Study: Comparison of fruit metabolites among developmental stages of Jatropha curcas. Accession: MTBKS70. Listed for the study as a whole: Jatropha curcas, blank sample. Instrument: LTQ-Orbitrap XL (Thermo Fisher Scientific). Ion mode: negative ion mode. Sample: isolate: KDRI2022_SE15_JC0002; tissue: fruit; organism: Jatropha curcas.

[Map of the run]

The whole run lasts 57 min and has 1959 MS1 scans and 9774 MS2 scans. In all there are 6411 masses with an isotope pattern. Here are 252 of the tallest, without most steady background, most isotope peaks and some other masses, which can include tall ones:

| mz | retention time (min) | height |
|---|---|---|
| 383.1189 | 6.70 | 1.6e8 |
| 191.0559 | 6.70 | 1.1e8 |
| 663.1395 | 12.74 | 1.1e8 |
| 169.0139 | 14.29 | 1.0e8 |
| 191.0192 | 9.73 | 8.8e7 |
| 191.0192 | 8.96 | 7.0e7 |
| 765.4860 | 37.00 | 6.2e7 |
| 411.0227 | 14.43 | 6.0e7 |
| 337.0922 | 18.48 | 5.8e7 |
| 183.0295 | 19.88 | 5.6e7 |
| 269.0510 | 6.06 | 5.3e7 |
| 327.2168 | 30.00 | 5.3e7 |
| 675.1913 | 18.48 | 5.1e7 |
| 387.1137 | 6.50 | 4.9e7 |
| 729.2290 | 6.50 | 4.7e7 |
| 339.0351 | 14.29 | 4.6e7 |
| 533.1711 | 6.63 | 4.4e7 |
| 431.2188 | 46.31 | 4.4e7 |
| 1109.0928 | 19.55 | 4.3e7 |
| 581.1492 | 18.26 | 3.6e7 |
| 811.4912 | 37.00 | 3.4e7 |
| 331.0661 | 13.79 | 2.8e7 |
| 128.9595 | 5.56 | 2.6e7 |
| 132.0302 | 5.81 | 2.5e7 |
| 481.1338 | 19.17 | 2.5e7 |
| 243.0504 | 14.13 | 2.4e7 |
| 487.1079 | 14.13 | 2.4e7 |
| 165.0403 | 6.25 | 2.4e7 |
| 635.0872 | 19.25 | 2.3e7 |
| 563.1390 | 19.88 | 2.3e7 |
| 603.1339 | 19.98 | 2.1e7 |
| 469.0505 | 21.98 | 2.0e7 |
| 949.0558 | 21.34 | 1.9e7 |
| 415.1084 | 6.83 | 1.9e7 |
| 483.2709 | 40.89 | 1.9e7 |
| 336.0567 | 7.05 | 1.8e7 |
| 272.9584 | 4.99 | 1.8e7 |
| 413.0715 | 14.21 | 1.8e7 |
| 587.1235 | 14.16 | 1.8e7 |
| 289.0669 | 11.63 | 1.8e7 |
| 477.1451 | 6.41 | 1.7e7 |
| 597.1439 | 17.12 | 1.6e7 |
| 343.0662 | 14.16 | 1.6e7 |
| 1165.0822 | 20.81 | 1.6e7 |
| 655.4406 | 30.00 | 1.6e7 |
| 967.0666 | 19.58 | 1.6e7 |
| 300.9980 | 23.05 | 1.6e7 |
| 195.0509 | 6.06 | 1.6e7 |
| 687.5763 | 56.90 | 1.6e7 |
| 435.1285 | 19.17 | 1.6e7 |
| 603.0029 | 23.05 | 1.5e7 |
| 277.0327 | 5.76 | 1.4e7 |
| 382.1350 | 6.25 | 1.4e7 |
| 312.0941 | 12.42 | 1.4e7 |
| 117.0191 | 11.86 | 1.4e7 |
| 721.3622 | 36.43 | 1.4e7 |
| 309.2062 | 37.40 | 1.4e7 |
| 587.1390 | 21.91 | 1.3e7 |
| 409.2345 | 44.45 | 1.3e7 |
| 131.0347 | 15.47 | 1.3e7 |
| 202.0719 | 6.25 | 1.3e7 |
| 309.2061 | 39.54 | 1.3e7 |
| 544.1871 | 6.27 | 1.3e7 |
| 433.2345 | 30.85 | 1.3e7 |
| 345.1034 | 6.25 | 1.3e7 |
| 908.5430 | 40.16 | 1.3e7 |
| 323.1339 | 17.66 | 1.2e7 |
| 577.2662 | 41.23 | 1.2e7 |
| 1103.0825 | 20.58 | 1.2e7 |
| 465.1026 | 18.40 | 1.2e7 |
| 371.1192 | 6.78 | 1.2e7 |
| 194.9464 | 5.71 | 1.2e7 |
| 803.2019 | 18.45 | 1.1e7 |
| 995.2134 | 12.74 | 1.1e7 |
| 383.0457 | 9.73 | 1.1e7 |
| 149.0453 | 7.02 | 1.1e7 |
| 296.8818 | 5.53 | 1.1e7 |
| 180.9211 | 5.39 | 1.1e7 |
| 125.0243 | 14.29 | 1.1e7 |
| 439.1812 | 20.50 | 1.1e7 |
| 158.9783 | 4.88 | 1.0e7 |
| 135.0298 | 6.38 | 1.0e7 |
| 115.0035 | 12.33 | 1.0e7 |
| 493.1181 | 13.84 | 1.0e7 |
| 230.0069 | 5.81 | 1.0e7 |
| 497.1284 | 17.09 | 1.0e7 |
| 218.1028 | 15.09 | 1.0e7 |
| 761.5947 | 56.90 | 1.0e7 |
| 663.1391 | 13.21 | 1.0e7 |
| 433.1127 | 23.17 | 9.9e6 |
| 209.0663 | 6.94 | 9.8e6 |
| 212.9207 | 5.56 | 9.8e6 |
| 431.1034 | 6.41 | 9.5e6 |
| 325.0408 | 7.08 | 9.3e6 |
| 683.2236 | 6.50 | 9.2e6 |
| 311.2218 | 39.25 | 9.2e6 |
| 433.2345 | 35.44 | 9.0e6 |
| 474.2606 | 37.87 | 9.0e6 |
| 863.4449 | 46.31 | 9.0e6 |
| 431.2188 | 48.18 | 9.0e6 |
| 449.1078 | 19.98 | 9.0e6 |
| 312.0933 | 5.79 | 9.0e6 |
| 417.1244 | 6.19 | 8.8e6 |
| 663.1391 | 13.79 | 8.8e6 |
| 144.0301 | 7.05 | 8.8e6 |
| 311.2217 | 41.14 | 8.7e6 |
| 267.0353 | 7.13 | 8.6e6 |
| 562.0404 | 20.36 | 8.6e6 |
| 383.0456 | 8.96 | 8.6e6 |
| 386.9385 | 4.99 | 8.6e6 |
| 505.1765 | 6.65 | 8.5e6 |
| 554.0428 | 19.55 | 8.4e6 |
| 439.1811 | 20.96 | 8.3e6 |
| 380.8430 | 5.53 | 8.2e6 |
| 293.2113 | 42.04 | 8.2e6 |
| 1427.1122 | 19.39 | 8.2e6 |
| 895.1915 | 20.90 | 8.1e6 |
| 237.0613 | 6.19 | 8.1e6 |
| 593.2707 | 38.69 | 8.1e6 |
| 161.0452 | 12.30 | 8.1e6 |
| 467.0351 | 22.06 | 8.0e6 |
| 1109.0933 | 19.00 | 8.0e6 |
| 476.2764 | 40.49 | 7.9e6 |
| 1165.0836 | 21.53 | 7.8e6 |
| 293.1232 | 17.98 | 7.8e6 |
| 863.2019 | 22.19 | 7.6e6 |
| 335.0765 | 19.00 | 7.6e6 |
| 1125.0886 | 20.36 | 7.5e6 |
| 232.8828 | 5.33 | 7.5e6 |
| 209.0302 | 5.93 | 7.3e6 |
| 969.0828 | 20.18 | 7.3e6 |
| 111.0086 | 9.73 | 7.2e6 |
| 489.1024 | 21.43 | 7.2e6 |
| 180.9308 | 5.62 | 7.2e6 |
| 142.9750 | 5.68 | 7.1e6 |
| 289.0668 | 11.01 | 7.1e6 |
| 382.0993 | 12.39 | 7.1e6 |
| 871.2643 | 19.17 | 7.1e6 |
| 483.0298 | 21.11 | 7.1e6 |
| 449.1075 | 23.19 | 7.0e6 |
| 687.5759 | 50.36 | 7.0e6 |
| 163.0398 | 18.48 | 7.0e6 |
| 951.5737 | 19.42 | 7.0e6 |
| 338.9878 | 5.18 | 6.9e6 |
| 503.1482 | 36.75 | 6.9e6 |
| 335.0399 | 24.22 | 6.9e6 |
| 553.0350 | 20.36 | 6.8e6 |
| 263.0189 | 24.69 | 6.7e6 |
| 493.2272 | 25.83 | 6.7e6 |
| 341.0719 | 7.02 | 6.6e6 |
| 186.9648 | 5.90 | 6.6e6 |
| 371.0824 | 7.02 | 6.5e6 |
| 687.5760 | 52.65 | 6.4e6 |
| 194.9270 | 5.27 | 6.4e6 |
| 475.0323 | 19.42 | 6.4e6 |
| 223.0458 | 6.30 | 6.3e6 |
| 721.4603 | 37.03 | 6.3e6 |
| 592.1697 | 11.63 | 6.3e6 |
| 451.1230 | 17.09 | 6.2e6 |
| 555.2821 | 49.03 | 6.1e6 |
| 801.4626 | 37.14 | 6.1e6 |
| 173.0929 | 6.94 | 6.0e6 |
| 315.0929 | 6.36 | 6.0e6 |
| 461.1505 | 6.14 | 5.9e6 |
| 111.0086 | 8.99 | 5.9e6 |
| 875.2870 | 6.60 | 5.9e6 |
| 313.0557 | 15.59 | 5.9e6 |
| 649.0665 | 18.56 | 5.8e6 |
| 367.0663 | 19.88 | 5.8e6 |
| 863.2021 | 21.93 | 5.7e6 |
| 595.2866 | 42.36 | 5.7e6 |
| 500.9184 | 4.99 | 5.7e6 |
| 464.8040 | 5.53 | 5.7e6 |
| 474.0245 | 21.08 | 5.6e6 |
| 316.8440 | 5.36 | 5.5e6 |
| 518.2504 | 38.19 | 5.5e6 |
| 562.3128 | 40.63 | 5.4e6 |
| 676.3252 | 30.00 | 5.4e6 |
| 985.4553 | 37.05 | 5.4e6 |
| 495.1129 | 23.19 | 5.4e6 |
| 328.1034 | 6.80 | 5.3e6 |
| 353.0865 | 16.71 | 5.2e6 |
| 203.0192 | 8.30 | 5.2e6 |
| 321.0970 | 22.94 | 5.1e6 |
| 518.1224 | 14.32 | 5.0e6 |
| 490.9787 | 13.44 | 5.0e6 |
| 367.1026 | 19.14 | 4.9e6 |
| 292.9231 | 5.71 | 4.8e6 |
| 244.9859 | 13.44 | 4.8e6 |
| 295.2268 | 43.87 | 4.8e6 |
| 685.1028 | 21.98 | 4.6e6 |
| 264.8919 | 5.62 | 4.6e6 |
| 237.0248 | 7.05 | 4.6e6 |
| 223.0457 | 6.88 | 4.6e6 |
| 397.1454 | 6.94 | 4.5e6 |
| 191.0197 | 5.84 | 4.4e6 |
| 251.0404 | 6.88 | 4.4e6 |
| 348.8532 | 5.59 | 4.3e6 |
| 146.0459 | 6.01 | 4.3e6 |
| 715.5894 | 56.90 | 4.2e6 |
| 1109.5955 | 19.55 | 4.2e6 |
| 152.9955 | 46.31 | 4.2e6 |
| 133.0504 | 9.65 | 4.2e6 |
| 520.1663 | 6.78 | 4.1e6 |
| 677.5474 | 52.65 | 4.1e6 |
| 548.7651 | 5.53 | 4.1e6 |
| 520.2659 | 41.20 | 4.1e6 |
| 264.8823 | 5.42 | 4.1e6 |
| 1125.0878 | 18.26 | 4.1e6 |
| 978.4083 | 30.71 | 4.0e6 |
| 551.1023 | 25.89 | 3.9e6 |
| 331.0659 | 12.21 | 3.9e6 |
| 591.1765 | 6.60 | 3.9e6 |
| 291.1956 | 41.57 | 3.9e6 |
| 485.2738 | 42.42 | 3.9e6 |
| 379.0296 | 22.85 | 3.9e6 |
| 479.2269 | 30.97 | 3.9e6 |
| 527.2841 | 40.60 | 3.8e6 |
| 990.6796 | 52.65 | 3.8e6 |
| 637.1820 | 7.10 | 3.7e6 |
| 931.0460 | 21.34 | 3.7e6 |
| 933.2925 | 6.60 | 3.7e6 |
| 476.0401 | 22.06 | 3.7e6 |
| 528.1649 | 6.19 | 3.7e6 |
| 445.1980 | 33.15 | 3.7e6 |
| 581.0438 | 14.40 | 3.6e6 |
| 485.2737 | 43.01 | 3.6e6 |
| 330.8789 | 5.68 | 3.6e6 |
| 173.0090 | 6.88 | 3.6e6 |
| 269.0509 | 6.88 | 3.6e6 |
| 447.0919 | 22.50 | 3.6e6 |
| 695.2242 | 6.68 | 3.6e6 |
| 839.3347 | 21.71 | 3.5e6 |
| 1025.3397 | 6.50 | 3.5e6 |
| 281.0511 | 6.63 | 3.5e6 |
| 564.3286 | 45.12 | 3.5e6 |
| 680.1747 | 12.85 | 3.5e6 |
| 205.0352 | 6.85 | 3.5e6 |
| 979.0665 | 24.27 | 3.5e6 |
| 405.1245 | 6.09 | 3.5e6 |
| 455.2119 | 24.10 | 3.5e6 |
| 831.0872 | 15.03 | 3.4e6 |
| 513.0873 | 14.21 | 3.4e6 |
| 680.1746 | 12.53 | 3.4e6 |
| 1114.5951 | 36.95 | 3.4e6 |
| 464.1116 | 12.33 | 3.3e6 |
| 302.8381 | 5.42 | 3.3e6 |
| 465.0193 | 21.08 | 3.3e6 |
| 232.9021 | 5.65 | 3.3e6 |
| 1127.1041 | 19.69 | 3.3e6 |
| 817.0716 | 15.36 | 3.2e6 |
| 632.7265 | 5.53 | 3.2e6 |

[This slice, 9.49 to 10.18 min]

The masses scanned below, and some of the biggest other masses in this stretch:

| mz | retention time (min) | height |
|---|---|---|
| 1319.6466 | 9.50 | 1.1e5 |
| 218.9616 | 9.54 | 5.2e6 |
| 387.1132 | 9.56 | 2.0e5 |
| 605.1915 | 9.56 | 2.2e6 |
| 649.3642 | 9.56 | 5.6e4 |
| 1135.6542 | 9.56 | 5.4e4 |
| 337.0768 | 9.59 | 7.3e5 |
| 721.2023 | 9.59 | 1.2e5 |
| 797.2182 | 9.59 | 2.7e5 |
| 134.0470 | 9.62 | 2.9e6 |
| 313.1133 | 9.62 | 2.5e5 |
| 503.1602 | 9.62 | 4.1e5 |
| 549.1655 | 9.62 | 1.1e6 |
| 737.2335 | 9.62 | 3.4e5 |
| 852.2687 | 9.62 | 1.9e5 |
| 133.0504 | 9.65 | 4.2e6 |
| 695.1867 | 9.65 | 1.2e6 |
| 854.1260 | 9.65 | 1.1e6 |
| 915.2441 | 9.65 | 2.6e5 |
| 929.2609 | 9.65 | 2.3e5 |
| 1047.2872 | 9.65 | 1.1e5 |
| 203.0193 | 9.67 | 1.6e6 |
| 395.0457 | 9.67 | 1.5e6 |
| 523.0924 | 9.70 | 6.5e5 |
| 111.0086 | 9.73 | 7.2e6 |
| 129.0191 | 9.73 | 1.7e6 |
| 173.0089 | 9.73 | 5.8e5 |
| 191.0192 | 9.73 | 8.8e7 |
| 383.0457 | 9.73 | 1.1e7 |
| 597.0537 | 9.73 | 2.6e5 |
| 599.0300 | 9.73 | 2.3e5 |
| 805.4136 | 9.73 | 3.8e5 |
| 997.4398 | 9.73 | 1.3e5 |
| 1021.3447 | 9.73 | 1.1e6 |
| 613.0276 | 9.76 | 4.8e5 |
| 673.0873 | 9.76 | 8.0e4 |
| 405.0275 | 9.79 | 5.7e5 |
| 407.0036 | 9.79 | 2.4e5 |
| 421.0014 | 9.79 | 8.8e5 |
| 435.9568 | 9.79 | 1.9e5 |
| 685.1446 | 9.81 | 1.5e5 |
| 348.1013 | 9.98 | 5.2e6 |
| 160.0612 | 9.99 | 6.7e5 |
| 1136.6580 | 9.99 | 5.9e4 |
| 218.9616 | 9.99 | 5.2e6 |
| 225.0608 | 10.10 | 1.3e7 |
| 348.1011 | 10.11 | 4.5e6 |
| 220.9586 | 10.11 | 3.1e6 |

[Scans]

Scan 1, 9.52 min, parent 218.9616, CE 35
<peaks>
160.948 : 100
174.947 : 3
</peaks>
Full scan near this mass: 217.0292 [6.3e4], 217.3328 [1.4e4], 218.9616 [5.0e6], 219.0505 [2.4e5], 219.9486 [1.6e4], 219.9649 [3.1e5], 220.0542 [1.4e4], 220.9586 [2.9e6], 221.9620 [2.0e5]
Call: Ion formula probably C8H5Cl2O3-. This scan alone may not settle the call. Some main peaks are unassigned, so the spectrum may be mixed.

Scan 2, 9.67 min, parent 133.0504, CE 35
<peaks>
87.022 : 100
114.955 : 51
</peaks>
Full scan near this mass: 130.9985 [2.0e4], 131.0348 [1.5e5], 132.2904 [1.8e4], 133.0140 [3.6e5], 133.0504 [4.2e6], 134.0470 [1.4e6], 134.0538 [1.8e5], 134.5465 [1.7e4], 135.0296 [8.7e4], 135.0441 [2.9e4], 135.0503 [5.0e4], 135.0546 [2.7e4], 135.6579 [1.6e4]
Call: The ion is C5H9O4-. This scan alone may not settle the call. Some main peaks are unassigned, so the spectrum may be mixed.

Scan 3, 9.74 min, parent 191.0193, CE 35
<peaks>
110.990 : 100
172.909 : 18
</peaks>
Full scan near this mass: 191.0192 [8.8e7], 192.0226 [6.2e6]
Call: Ion formula probably C6H7O7-. This scan alone may not settle the call. Some main peaks are unassigned, so the spectrum may be mixed.

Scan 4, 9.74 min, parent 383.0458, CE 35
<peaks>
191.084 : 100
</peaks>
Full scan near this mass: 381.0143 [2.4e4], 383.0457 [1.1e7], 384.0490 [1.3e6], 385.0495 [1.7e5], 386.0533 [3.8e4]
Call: Ion formula probably C12H15O14-. This ion alone may not settle the call. Some main peaks are unassigned, so the spectrum may be mixed.

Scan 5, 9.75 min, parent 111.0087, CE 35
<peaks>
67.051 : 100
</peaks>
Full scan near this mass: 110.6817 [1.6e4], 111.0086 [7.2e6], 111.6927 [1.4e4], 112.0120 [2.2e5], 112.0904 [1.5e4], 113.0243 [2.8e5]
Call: Ion formula probably C5H3O3-. May be an in-source fragment. Some main peaks are unassigned, so the spectrum may be mixed.

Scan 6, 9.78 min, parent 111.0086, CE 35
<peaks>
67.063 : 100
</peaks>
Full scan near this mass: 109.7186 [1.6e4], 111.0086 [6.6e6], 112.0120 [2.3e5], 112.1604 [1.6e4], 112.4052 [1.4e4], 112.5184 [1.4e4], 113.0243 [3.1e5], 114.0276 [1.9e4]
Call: Ion formula probably C5H3O3-. May be an in-source fragment. Some main peaks are unassigned, so the spectrum may be mixed.

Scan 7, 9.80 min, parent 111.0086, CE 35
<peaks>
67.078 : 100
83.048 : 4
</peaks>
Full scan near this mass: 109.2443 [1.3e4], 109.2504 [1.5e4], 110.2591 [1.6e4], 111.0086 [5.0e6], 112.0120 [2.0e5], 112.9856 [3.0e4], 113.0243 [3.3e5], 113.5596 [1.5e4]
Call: Ion formula probably C5H3O3-. May be an in-source fragment. Some main peaks are unassigned, so the spectrum may be mixed.

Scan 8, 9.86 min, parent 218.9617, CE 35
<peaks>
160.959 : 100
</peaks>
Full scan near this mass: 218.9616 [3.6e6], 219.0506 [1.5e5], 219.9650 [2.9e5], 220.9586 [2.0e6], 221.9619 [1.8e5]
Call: The ion is C8H5Cl2O3-. Some main peaks are unassigned, so the spectrum may be mixed.

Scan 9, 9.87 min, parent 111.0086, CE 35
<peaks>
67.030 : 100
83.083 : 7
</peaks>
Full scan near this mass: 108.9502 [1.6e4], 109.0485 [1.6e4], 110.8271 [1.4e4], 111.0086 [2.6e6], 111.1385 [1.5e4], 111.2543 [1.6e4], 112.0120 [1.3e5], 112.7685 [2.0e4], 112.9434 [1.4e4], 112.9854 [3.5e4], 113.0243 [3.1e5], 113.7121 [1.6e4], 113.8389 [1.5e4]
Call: Ion formula probably C5H3O3-. Some main peaks are unassigned, so the spectrum may be mixed.

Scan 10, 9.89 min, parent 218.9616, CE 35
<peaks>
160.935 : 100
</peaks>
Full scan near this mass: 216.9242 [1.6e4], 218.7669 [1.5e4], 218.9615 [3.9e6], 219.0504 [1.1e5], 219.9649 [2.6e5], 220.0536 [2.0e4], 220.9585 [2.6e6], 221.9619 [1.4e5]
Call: Ion formula probably C8H5Cl2O3-. Some main peaks are unassigned, so the spectrum may be mixed.

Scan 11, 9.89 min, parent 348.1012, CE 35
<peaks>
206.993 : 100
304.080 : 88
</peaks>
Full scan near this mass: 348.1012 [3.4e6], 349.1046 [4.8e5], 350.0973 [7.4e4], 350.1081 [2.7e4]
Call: [M-H]- of C16H19N3O4S; a weak lead is Ampicillin, CC1(C)SC2C(NC(=O)C(N)c3ccccc3)C(=O)N2C1C(=O)O or something close to it. This scan alone may not settle the call.

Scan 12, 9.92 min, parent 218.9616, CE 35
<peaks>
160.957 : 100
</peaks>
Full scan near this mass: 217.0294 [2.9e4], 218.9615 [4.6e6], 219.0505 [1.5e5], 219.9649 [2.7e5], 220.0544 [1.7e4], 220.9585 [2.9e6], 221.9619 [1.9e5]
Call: The ion is C8H5Cl2O3-. Likely class: Benzene and substituted derivatives.
Peak assignments:
160.957: C6H3Cl2O- (loss of C2H2O2)

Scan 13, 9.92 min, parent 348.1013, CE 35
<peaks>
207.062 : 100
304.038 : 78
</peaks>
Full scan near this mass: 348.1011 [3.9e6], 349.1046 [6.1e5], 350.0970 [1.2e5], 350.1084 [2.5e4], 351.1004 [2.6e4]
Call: Ion formula probably C16H18N3O4S-. This scan alone may not settle the call. Some main peaks are unassigned, so the spectrum may be mixed.

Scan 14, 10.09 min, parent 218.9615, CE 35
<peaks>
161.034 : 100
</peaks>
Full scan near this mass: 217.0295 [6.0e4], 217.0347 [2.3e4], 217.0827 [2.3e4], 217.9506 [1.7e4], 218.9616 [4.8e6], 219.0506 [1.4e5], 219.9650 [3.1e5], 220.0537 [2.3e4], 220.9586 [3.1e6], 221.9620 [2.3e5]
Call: Ion formula probably C8H5Cl2O3-. This scan alone may not settle the call. Some main peaks are unassigned, so the spectrum may be mixed.

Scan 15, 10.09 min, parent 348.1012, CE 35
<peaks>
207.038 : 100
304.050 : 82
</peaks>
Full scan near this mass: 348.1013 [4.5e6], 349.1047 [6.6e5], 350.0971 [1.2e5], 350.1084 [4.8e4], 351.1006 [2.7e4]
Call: [M-H]- of C16H19N3O4S; a weak lead is Ampicillin, CC1(C)SC2C(NC(=O)C(N)c3ccccc3)C(=O)N2C1C(=O)O or something close to it. This scan alone may not settle the call.

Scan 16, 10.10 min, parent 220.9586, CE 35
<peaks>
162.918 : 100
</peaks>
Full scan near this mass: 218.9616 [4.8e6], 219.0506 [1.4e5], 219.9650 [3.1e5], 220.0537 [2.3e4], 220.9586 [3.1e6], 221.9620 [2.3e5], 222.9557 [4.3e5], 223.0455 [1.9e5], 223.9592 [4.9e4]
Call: The ion is C8H5Cl2O3-. What was isolated is the M+2 isotope of that ion.

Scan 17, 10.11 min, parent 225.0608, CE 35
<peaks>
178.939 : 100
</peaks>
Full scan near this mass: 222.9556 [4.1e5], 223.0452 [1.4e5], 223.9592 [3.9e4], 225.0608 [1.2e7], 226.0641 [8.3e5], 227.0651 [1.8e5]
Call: Ion formula probably C7H13O8-. This ion alone may not settle the call. Some main peaks are unassigned, so the spectrum may be mixed.

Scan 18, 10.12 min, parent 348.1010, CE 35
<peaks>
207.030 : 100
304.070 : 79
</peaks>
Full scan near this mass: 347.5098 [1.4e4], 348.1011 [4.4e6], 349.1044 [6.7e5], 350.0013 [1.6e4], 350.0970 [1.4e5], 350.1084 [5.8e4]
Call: [M-H]- of C16H19N3O4S; a weak lead is Ampicillin, CC1(C)SC2C(NC(=O)C(N)c3ccccc3)C(=O)N2C1C(=O)O or something close to it. This scan alone may not settle the call.

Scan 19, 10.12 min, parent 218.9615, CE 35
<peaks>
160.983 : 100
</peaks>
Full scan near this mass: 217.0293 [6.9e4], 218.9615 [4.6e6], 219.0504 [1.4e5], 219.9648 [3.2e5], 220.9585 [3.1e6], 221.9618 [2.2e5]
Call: Ion formula probably C8H5Cl2O3-. Some main peaks are unassigned, so the spectrum may be mixed.

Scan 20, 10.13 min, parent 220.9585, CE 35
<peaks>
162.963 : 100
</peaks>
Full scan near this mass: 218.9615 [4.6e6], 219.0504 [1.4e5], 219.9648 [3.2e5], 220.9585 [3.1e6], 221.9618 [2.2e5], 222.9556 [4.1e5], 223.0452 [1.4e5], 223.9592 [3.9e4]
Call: The ion is C8H5Cl2O3-. What was isolated is the M+2 isotope of that ion.

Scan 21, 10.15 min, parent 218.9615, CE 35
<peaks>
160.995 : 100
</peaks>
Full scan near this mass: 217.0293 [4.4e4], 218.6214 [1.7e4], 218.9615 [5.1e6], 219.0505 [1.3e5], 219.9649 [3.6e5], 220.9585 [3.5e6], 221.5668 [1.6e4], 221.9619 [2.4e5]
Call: The ion is C8H5Cl2O3-. This scan alone may not settle the call. Some main peaks are unassigned, so the spectrum may be mixed.

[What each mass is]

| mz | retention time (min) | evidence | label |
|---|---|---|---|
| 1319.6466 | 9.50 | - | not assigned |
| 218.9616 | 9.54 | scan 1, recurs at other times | tentatively C8H5Cl2O3- (the spectrum may be mixed) (perhaps background, or a peak's tail) |
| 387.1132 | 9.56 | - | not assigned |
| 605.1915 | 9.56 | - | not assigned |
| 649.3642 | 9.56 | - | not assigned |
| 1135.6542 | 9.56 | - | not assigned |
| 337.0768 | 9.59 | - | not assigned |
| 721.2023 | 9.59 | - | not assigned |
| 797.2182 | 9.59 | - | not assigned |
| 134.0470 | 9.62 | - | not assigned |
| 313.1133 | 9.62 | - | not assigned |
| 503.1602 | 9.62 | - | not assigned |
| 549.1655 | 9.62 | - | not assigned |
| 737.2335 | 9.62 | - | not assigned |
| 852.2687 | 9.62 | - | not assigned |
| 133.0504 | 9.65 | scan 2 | probably C5H9O4- (the spectrum may be mixed) |
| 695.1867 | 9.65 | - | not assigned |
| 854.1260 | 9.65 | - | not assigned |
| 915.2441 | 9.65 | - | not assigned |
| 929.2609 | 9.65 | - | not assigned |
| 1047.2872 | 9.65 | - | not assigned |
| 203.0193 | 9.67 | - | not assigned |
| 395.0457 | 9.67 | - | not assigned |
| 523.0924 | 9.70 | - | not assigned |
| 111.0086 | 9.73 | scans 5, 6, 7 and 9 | tentatively C5H3O3- (the spectrum may be mixed) |
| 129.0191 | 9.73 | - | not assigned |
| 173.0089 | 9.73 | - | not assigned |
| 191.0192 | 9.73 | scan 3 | tentatively C6H7O7- (the spectrum may be mixed) |
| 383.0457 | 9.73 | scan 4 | tentatively C12H15O14- (the spectrum may be mixed) |
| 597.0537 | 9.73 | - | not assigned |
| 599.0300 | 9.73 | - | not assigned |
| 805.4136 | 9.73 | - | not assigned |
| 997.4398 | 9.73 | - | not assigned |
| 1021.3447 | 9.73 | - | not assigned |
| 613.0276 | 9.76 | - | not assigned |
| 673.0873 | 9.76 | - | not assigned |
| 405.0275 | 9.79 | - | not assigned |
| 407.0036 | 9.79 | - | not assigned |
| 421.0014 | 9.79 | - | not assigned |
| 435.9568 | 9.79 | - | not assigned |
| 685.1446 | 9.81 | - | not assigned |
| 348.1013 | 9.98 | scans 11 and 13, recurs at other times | tentatively Ampicillin or an isomer, C16H19N3O4S [M-H]- (perhaps background, or a peak's tail) |
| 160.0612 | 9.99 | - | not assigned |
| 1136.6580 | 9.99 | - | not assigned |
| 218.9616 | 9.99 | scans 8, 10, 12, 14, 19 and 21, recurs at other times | probably C8H5Cl2O3- (the spectrum may be mixed) (perhaps background, or a peak's tail) |
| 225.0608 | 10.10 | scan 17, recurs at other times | tentatively C7H13O8- (the spectrum may be mixed) (perhaps background, or a peak's tail) |
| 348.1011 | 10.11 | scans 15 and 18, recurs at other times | tentatively Ampicillin or an isomer, C16H19N3O4S [M-H]- (perhaps background, or a peak's tail) |
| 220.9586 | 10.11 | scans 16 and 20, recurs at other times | perhaps an isotope peak of C8H5Cl2O3- (perhaps background, or a peak's tail) |